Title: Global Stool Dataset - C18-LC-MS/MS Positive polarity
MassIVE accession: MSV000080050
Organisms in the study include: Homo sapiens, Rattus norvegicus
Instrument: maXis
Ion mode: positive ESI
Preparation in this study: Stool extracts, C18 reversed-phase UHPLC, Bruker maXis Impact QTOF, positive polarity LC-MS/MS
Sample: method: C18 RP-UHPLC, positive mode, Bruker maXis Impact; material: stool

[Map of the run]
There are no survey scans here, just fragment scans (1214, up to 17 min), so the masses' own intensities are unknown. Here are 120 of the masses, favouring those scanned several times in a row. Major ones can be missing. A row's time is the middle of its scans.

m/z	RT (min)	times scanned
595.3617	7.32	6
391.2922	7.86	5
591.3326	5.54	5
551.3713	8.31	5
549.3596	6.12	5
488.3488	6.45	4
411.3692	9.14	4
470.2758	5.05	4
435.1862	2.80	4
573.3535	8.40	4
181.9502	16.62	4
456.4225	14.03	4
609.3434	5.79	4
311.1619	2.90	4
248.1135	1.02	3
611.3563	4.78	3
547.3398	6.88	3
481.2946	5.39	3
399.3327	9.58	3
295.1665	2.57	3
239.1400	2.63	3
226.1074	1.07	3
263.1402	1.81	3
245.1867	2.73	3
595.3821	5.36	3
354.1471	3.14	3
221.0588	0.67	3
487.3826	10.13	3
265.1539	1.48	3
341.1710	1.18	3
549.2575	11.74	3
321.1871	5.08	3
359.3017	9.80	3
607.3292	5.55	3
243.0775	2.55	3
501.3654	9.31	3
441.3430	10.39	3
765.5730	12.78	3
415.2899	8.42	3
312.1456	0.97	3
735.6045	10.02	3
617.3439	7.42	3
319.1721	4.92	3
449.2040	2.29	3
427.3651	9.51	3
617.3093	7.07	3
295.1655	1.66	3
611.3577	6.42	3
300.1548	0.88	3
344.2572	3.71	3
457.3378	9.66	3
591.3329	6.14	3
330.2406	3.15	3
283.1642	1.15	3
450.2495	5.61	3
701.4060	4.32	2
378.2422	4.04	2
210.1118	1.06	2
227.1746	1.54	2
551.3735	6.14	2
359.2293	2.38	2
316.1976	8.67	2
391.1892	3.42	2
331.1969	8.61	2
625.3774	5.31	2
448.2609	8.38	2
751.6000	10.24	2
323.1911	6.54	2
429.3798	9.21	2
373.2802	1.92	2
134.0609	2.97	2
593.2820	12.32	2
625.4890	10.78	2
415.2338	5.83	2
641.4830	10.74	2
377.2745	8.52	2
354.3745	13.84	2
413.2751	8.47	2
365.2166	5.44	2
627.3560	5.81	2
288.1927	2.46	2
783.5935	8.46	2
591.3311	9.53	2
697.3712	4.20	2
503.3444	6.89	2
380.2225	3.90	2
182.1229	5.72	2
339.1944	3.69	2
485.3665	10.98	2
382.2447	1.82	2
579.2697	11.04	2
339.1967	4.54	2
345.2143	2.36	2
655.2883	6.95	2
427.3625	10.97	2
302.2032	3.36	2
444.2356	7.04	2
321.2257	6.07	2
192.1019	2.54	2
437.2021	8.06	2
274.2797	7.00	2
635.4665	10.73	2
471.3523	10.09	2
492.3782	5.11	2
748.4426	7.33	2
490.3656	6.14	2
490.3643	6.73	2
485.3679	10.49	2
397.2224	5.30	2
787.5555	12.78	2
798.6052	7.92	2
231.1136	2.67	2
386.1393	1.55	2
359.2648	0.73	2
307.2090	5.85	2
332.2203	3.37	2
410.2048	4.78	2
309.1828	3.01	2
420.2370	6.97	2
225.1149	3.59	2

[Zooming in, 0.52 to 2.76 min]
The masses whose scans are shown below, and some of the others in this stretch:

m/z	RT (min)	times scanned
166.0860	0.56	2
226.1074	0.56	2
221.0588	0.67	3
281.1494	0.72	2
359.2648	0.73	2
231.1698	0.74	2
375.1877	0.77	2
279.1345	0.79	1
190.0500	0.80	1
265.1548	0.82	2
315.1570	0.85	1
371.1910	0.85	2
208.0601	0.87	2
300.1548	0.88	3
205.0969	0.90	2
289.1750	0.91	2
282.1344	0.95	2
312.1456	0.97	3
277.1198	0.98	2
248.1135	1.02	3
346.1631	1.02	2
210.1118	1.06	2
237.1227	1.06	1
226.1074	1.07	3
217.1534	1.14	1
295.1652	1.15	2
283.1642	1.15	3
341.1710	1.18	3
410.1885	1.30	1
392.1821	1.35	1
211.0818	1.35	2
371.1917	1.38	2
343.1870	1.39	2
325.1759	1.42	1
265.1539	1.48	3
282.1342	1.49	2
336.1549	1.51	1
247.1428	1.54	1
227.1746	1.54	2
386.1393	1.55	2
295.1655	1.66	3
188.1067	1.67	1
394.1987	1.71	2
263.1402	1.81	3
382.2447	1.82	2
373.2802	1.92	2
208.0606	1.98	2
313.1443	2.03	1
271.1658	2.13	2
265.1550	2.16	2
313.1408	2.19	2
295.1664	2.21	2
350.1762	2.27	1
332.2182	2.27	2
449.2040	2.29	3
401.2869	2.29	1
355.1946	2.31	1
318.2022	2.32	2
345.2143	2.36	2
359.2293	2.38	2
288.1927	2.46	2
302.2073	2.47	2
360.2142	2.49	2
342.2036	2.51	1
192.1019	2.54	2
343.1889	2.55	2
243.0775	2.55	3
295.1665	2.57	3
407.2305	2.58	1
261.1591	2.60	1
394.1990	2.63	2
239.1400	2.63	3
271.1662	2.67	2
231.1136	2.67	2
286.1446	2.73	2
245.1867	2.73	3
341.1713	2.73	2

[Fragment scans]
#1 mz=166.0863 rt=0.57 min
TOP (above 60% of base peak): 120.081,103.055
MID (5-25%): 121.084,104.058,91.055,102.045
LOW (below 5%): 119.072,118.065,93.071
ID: Level 2: Phenylalanine | C9H11NO2 | [M+H]+ | NC(Cc1ccccc1)C(=O)O. Compound class: Organic acids and derivatives / Carboxylic acids and derivatives.
Peak assignments: 91.055 C7H7+ benzyl/tropylium; 93.071 C7H9+ (*Cc1ccccc1); 103.055 C8H7+ loss of CH5NO2; 118.065 C8H8N+ loss of CH4O2; 120.081 C8H10N+ phenylalanine immonium

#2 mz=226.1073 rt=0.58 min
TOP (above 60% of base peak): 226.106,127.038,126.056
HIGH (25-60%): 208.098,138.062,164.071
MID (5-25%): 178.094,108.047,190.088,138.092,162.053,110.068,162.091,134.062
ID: The ion is C11H16NO4+.

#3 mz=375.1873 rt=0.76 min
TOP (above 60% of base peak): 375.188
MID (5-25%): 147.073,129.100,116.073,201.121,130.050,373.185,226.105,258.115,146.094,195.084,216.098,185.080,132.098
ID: Likely formula C15H26N4O7 ([M+H]+, ion C15H27N4O7+). This scan alone may not settle the call. (p = 0.88).
Peak assignments: 130.050 C5H8NO3+; 216.098 C8H14N3O4+ loss of C7H13NO3
Ranked candidates for C15H26N4O7 [M+H]+: Asn-Glu-Leu, CC(C)CC(NC(=O)C(CCC(=O)O)NC(=O)C(N)CC(N)=O)C(=O)O 0.11; Asn-Glu-Ile, CCC(C)C(NC(=O)C(CCC(=O)O)NC(=O)C(N)CC(N)=O)C(=O)O 0.07; other 0.82

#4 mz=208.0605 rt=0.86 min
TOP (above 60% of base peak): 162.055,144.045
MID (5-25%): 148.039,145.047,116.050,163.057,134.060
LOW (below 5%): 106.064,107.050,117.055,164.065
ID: Likely formula C10H9NO4 ([M+H]+, ion C10H10NO4+). (p = 0.99). Class: Indoles and derivatives.
Peak assignments: 116.050 C8H6N+ loss of C2H4O4; 134.060 C8H8NO+ loss of C2H2O3; 144.045 C9H6NO+ loss of CH2O2 + H2O; 148.039 C8H6NO2+ loss of C2H4O2; 162.055 C9H8NO2+ loss of CH2O2
Ranked candidates for C10H9NO4 [M+H]+: 2-(7-hydroxy-2-oxo-1,3-dihydroindol-3-yl)acetic acid, O=C(O)CC1C(=O)Nc2c(O)cccc21 0.14; 2-(6-hydroxy-2-oxo-1,3-dihydroindol-3-yl)acetic acid, O=C(O)CC1C(=O)Nc2cc(O)ccc21 0.05; 2-(5-hydroxy-2-oxo-1,3-dihydroindol-3-yl)acetic acid, O=C(O)CC1C(=O)Nc2ccc(O)cc21 (in silico) 0.03; other 0.78

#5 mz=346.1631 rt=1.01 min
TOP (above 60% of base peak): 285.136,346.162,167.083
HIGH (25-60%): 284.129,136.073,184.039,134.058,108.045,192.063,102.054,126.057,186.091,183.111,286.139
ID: Tentative composition C19H24NO5+. This scan alone may not settle the call.

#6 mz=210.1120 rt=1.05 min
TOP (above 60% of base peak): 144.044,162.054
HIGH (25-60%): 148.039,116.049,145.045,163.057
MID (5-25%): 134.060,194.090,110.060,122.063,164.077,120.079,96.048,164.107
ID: The ion is C11H16NO3+. (p = 0.99).
Peak assignments: 110.060 C6H8NO+ loss of C5H8O2; 116.049 C8H6N+; 134.060 C8H8NO+ loss of C3H8O2; 144.044 C9H6NO+; 148.039 C8H6NO2+; 162.054 C9H8NO2+; 164.107 C10H14NO+ loss of CH2O2

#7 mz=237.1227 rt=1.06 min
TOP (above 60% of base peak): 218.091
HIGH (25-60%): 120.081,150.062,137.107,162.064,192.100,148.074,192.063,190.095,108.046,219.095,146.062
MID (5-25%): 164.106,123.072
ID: Tentative composition C12H17N2O3+. This scan alone may not settle the call. Some main peaks are unassigned, so the spectrum may be mixed.

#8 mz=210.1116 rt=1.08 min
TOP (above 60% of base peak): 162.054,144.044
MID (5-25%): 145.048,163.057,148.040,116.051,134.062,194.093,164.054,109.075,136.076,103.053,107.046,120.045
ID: Likely formula C11H15NO3 ([M+H]+, ion C11H16NO3+). (p = 0.73).
Peak assignments: 103.053 C8H7+ loss of C3H9NO3; 120.045 C7H6NO+ loss of C4H10O2; 136.076 C8H10NO+ loss of C3H6O2; 144.044 C9H6NO+; 148.040 C8H6NO2+; 162.054 C9H8NO2+
Ranked candidates for C11H15NO3 [M+H]+: p-Lactophenetide, CCOc1ccc(NC(=O)C(C)O)cc1 0.10; other 0.90

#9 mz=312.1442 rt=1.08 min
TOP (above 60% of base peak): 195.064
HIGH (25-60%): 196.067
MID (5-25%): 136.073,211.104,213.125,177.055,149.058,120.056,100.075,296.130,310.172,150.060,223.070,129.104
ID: Tentative composition C15H22NO6+. This scan alone may not settle the call. (p = 0.86).
Peak assignments: 100.075 C5H10NO+; 149.058 C9H9O2+ loss of C6H13NO4; 177.055 C10H9O3+ loss of C5H13NO3; 195.064 C10H11O4+ loss of C5H11NO2

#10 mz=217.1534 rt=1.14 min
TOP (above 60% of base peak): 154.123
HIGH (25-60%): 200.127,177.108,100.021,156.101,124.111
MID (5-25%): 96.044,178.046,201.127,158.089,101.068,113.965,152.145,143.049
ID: Losses from the precursor: NH3 to 200.127. Formula candidates: C10H21N2O3+ 0.62. The first would be C10H20N2O3 as [M+H]+. If C10H21N2O3+: fragment formulas: 200.127 C10H18NO3+, 156.101 C8H14NO2+, 154.123 C9H16NO+, 124.111 C8H14N+, 96.044 C5H6NO+. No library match.

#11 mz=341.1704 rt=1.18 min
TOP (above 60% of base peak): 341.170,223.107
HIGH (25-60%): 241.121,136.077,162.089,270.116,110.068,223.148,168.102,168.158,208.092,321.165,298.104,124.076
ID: Tentative composition C16H25N2O6+. Another ion of the same compound would help confirm this.

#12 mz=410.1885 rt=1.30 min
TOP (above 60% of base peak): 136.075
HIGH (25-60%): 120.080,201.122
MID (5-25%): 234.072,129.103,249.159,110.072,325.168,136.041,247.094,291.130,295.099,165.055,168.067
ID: Small ions: 129.103 C6H13N2O+. Formula: undetermined. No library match.

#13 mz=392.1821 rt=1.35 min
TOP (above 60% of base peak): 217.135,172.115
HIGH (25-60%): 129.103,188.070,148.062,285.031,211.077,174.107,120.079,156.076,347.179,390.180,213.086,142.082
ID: Small ions: 129.103 C6H13N2O+. Formula: undetermined. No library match.

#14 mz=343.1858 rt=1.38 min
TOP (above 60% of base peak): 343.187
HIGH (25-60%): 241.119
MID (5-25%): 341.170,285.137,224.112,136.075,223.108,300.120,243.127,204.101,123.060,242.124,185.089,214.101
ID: Formula: undetermined. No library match.

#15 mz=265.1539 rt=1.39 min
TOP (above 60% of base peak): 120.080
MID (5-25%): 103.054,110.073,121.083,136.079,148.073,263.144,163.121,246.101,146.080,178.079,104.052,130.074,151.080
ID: Likely formula C14H20N2O3 ([M+H]+, ion C14H21N2O3+). (p = 0.92).
Peak assignments: 103.054 C8H7+ loss of C6H14N2O3; 120.080 C8H10N+ loss of C6H11NO3; 146.080 C6H12NO3+ loss of C8H9N

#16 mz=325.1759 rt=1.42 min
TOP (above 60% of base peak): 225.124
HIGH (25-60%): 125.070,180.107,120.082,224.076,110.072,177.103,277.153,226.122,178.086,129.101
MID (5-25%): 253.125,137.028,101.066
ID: Formula candidates: C16H25N2O5+ 0.14. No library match.

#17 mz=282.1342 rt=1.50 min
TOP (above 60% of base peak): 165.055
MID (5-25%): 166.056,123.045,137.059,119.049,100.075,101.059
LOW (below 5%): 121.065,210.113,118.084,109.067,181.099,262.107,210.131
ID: The ion is C14H20NO5+. (p = 1.00).
Peak assignments: 100.075 C5H10NO+ loss of C9H10O4; 101.059 C5H9O2+ loss of C9H11NO3; 119.049 C8H7O+ loss of C6H13NO4; 123.045 C7H7O2+ loss of C7H13NO3; 137.059 C8H9O2+ loss of C6H11NO3; 165.055 C9H9O3+ loss of C5H11NO2

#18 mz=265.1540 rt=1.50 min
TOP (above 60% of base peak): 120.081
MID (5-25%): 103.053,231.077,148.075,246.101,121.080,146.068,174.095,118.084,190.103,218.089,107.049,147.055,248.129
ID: Likely formula C14H20N2O3 ([M+H]+, ion C14H21N2O3+). (p = 0.93). Class: Carboxylic acids and derivatives.
Peak assignments: 103.053 C8H7+ loss of C6H14N2O3; 107.049 C7H7O+ loss of C7H14N2O2; 120.081 C8H10N+ loss of C6H11NO3; 147.055 C8H7N2O+ loss of C6H14O2; 148.075 C9H10NO+ loss of C5H11NO2; 248.129 C14H18NO3+ loss of NH3

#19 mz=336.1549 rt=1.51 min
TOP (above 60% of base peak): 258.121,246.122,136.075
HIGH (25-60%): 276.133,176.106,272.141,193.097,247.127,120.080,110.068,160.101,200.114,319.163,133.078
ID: Tentative composition C16H22N3O5+. The call may need more than this one scan. (p = 0.59).
Peak assignments: 120.080 C8H10N+; 136.075 C8H10NO+; 176.106 C11H14NO+ loss of C5H8N2O4; 193.097 C10H13N2O2+ loss of C6H9NO3; 246.122 C13H16N3O2+ loss of C3H6O3; 258.121 C14H16N3O2+ loss of C2H6O3; 272.141 C15H18N3O2+ loss of CH2O2 + H2O; 276.133 C14H18N3O3+ loss of C2H4O2
Ranked candidates for C16H21N3O5 [M+H]+: Tyr-Pro-Gly, NC(Cc1ccc(O)cc1)C(=O)N1CCCC1C(=O)NCC(=O)O 0.38; other 0.62

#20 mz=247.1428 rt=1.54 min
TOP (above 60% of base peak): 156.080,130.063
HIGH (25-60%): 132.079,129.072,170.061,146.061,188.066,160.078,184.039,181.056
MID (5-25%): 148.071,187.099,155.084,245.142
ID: The ion is C14H19N2O2+. This scan alone may not settle the call. Some main peaks are unassigned, so the spectrum may be mixed.

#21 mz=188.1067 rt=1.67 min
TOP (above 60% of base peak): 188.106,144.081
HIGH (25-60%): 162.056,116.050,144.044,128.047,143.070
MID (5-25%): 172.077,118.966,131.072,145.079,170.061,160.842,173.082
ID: Likely formula C12H13NO ([M+H]+, ion C12H14NO+). Some main peaks are unassigned, so the spectrum may be mixed.

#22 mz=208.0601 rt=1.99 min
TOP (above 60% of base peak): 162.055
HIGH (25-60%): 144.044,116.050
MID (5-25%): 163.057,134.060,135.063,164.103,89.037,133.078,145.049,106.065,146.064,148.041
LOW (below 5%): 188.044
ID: Tentative composition C10H10NO4+. This scan alone may not settle the call. (p = 0.84).
Peak assignments: 106.065 C7H8N+ loss of C3H2O4; 116.050 C8H6N+ loss of C2H4O4; 134.060 C8H8NO+ loss of C2H2O3; 144.044 C9H6NO+ loss of CH2O2 + H2O; 162.055 C9H8NO2+ loss of CH2O2

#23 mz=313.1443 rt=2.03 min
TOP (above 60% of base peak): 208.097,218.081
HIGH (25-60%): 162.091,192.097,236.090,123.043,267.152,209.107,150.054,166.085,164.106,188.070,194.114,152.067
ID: Formula: undetermined. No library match.

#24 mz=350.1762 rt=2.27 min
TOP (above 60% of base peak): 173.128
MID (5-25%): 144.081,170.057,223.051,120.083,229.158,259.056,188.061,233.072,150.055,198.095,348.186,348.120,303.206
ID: Small ions: 144.081 C10H10N+. Formula: undetermined. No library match.

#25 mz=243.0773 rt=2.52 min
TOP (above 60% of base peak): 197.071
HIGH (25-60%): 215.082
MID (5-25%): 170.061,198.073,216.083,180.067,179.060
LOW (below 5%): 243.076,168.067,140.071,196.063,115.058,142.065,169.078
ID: Reads as calcium adduct ion (CaC10H16N2ONa+). (p = 0.69)

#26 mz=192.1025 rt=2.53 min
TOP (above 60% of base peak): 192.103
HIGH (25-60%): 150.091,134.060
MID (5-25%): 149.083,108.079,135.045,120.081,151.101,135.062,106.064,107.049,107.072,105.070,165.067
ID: The ion is C11H14NO2+. (p = 0.92).
Peak assignments: 105.070 C8H9+ loss of C3H5NO2; 106.064 C7H8N+ loss of C4H6O2; 107.049 C7H7O+ loss of C4H7NO; 108.079 C7H10N+ loss of C4H4O2; 120.081 C8H10N+ loss of C3H4O2; 134.060 C8H8NO+ loss of C3H6O; 135.045 C8H7O2+ loss of C3H7N; 150.091 C9H12NO+ loss of C2H2O; 192.103 C11H14NO2+ (precursor)

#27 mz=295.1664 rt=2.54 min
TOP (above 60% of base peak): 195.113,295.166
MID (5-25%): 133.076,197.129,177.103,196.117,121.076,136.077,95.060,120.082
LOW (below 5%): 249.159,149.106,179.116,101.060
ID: The ion is C15H23N2O4+. (p = 0.99).
Peak assignments: 95.060 C5H7N2+; 101.060 C5H9O2+ loss of C10H14N2O2; 121.076 C7H9N2+ loss of C8H14O4; 133.076 C8H9N2+ loss of C7H14O4; 149.106 C9H13N2+ loss of C6H10O4; 195.113 C10H15N2O2+ loss of C5H8O2; 197.129 C10H17N2O2+ loss of C5H6O2; 249.159 C14H21N2O2+ loss of CH2O2; 295.166 C15H23N2O4+ (precursor)

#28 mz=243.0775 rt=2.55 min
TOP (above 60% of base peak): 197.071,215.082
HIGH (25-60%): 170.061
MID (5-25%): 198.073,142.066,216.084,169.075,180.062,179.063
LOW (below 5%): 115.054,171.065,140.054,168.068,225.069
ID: Likely formula C13H10N2O3 ([M+H]+, ion C13H11N2O3+). (p = 0.99).
Peak assignments: 115.054 C9H7+ loss of C4H4N2O3; 142.066 C10H8N+ loss of C3H3NO3; 169.075 C11H9N2+ loss of C2H2O3; 170.061 C11H8NO+ loss of C2H3NO2; 197.071 C12H9N2O+ loss of CH2O2; 215.082 C12H11N2O2+ loss of CO
Ranked candidates for C13H10N2O3 [M+H]+: Cc1nc(C(=O)O)cc2c1[nH]c1ccc(O)cc12 (in silico) 0.08; 5-(6-hydroxy-1H-indol-3-yl)-1H-pyrrole-2-carboxylic acid, O=C(O)c1ccc(-c2c[nH]c3cc(O)ccc23)[nH]1 0.04; Cc1nc(C(=O)O)cc2c1[nH]c1cc(O)ccc12 (in silico) 0.03; 5-(4-hydroxy-1H-indol-3-yl)-1H-pyrrole-2-carboxylic acid, O=C(O)c1ccc(-c2c[nH]c3cccc(O)c23)[nH]1 0.03; other 0.82

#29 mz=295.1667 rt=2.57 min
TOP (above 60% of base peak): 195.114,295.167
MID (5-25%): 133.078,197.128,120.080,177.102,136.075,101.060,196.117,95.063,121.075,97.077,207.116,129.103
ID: The ion is C15H23N2O4+. (p = 0.99).
Peak assignments: 101.060 C5H9O2+ loss of C10H14N2O2; 120.080 C8H10N+ loss of C7H13NO4; 121.075 C7H9N2+ loss of C8H14O4; 129.103 C6H13N2O+ loss of C9H10O3; 136.075 C8H10NO+ loss of C7H13NO3; 177.102 C10H13N2O+ loss of C5H10O3; 195.114 C10H15N2O2+ loss of C5H8O2; 197.128 C10H17N2O2+ loss of C5H6O2; 295.167 C15H23N2O4+ (precursor)

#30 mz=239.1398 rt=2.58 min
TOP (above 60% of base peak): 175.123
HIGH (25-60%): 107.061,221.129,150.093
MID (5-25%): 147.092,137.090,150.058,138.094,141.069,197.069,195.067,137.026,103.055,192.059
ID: Likely formula C12H18N2O3 ([M+H]+, ion C12H19N2O3+). This scan alone may not settle the call. (p = 0.88).
Peak assignments: 103.055 C8H7+ loss of C4H12N2O3; 107.061 C6H7N2+ loss of C6H12O3; 141.069 C11H9+; 147.092 C9H11N2+ loss of C3H8O3; 175.123 C11H15N2+ loss of CH2O2 + H2O; 221.129 C12H17N2O2+ loss of H2O

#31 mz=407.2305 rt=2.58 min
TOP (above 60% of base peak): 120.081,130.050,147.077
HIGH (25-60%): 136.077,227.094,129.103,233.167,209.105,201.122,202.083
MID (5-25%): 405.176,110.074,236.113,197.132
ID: Small ions: 136.077 C8H10NO+, 120.081 C8H10N+. Possible markers: 136.077 (tyrosine immonium), 120.081 (phenylalanine immonium). Formula: undetermined. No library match.

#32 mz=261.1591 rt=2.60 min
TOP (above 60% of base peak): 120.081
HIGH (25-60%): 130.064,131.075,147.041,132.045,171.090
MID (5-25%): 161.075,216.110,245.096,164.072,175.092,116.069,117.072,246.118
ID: Tentative composition C15H21N2O2+. Some main peaks are unassigned, so the spectrum may be mixed.

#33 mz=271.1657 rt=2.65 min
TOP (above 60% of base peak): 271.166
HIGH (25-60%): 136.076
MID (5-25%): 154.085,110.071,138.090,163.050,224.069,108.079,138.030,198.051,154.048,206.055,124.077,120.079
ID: Small ions: 124.077 C7H10NO+. Formula: undetermined. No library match.

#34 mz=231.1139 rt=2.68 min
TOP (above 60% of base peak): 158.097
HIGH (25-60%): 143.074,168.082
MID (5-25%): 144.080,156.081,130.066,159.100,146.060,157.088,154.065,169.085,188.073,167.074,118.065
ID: [M+H]+ of Tetrahydroharman-3-carboxylic acid (C13H14N2O2); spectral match. CC1NC(C(=O)O)Cc2c1[nH]c1ccccc21.
Peak assignments: 118.065 C8H8N+ loss of C5H7NO2; 146.060 C9H8NO+ loss of C4H7NO; 154.065 C11H8N+ loss of C2H7NO2; 156.081 C11H10N+ loss of C2H5NO2; 158.097 C11H12N+ loss of C2H3NO2; 168.082 C12H10N+ loss of CH5NO2

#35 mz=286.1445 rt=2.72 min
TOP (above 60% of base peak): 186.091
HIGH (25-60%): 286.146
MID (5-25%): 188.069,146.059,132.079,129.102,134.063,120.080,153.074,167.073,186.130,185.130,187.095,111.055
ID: Tentative composition C17H20NO3+. (p = 0.59).
Peak assignments: 120.080 C8H10N+ loss of C9H10O3; 146.059 C9H8NO+ loss of C8H12O2; 186.091 C12H12NO+ loss of C5H8O2; 188.069 C11H10NO2+ loss of C6H10O; 286.146 C17H20NO3+ (precursor)

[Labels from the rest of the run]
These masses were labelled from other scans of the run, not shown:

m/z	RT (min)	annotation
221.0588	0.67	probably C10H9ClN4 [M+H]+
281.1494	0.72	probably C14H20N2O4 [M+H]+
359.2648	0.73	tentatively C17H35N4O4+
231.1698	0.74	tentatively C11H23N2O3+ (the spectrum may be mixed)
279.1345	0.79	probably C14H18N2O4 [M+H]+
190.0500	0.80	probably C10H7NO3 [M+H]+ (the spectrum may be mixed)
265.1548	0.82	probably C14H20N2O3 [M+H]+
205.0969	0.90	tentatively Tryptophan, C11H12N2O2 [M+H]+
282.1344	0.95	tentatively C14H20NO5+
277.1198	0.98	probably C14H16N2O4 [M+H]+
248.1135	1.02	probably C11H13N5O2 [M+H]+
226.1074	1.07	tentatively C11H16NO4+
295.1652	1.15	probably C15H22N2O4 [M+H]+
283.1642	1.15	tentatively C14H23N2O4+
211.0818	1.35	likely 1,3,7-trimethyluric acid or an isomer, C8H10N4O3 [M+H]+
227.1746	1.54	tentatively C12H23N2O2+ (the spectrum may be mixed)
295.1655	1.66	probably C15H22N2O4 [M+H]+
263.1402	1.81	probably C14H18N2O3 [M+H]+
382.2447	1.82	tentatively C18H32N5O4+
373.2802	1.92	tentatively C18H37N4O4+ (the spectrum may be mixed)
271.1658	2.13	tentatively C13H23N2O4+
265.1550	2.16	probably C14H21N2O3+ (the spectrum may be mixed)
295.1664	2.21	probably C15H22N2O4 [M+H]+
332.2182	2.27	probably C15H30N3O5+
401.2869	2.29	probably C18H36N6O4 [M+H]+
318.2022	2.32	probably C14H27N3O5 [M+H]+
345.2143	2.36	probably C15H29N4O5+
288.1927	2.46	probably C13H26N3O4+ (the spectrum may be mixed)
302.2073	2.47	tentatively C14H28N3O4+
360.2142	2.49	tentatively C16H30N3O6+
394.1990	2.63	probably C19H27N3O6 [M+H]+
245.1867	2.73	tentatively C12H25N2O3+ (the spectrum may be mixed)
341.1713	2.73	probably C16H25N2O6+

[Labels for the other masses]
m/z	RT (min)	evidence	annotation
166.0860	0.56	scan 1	putatively Phenylalanine, C9H11NO2 [M+H]+
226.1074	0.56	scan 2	probably C11H16NO4+
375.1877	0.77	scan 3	probably C15H26N4O7 [M+H]+
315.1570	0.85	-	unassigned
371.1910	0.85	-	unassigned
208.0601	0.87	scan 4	probably C10H9NO4 [M+H]+
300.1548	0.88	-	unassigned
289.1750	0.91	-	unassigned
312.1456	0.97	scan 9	tentatively C15H22NO6+
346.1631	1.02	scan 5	tentatively C19H24NO5+
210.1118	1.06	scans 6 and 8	probably C11H15NO3 [M+H]+
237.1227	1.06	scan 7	tentatively C12H17N2O3+ (the spectrum may be mixed)
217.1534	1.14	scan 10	unassigned
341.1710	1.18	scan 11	tentatively C16H25N2O6+
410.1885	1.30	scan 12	unassigned
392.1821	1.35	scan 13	unassigned
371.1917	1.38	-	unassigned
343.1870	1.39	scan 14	unassigned
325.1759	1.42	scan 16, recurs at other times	unassigned (perhaps background, or a peak's tail)
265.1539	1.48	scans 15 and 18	probably C14H20N2O3 [M+H]+
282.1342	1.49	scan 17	C14H20NO5+
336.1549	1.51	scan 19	tentatively C16H22N3O5+
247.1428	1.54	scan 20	probably C14H19N2O2+ (the spectrum may be mixed)
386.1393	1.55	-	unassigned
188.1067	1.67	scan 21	probably C12H13NO [M+H]+ (the spectrum may be mixed)
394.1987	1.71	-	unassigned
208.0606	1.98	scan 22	tentatively C10H10NO4+
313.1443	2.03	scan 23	unassigned
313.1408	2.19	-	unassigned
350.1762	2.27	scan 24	unassigned
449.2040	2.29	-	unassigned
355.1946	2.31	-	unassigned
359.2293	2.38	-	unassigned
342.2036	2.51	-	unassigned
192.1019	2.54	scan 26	C11H14NO2+
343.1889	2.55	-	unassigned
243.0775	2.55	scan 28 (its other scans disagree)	probably C13H10N2O3 [M+H]+
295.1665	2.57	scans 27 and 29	C15H23N2O4+
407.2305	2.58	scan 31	unassigned
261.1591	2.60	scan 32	tentatively C15H21N2O2+ (the spectrum may be mixed)
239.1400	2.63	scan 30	probably C12H18N2O3 [M+H]+
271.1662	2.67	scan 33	unassigned
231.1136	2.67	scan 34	putatively Tetrahydroharman-3-carboxylic acid, C13H14N2O2 [M+H]+
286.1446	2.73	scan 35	tentatively C17H20NO3+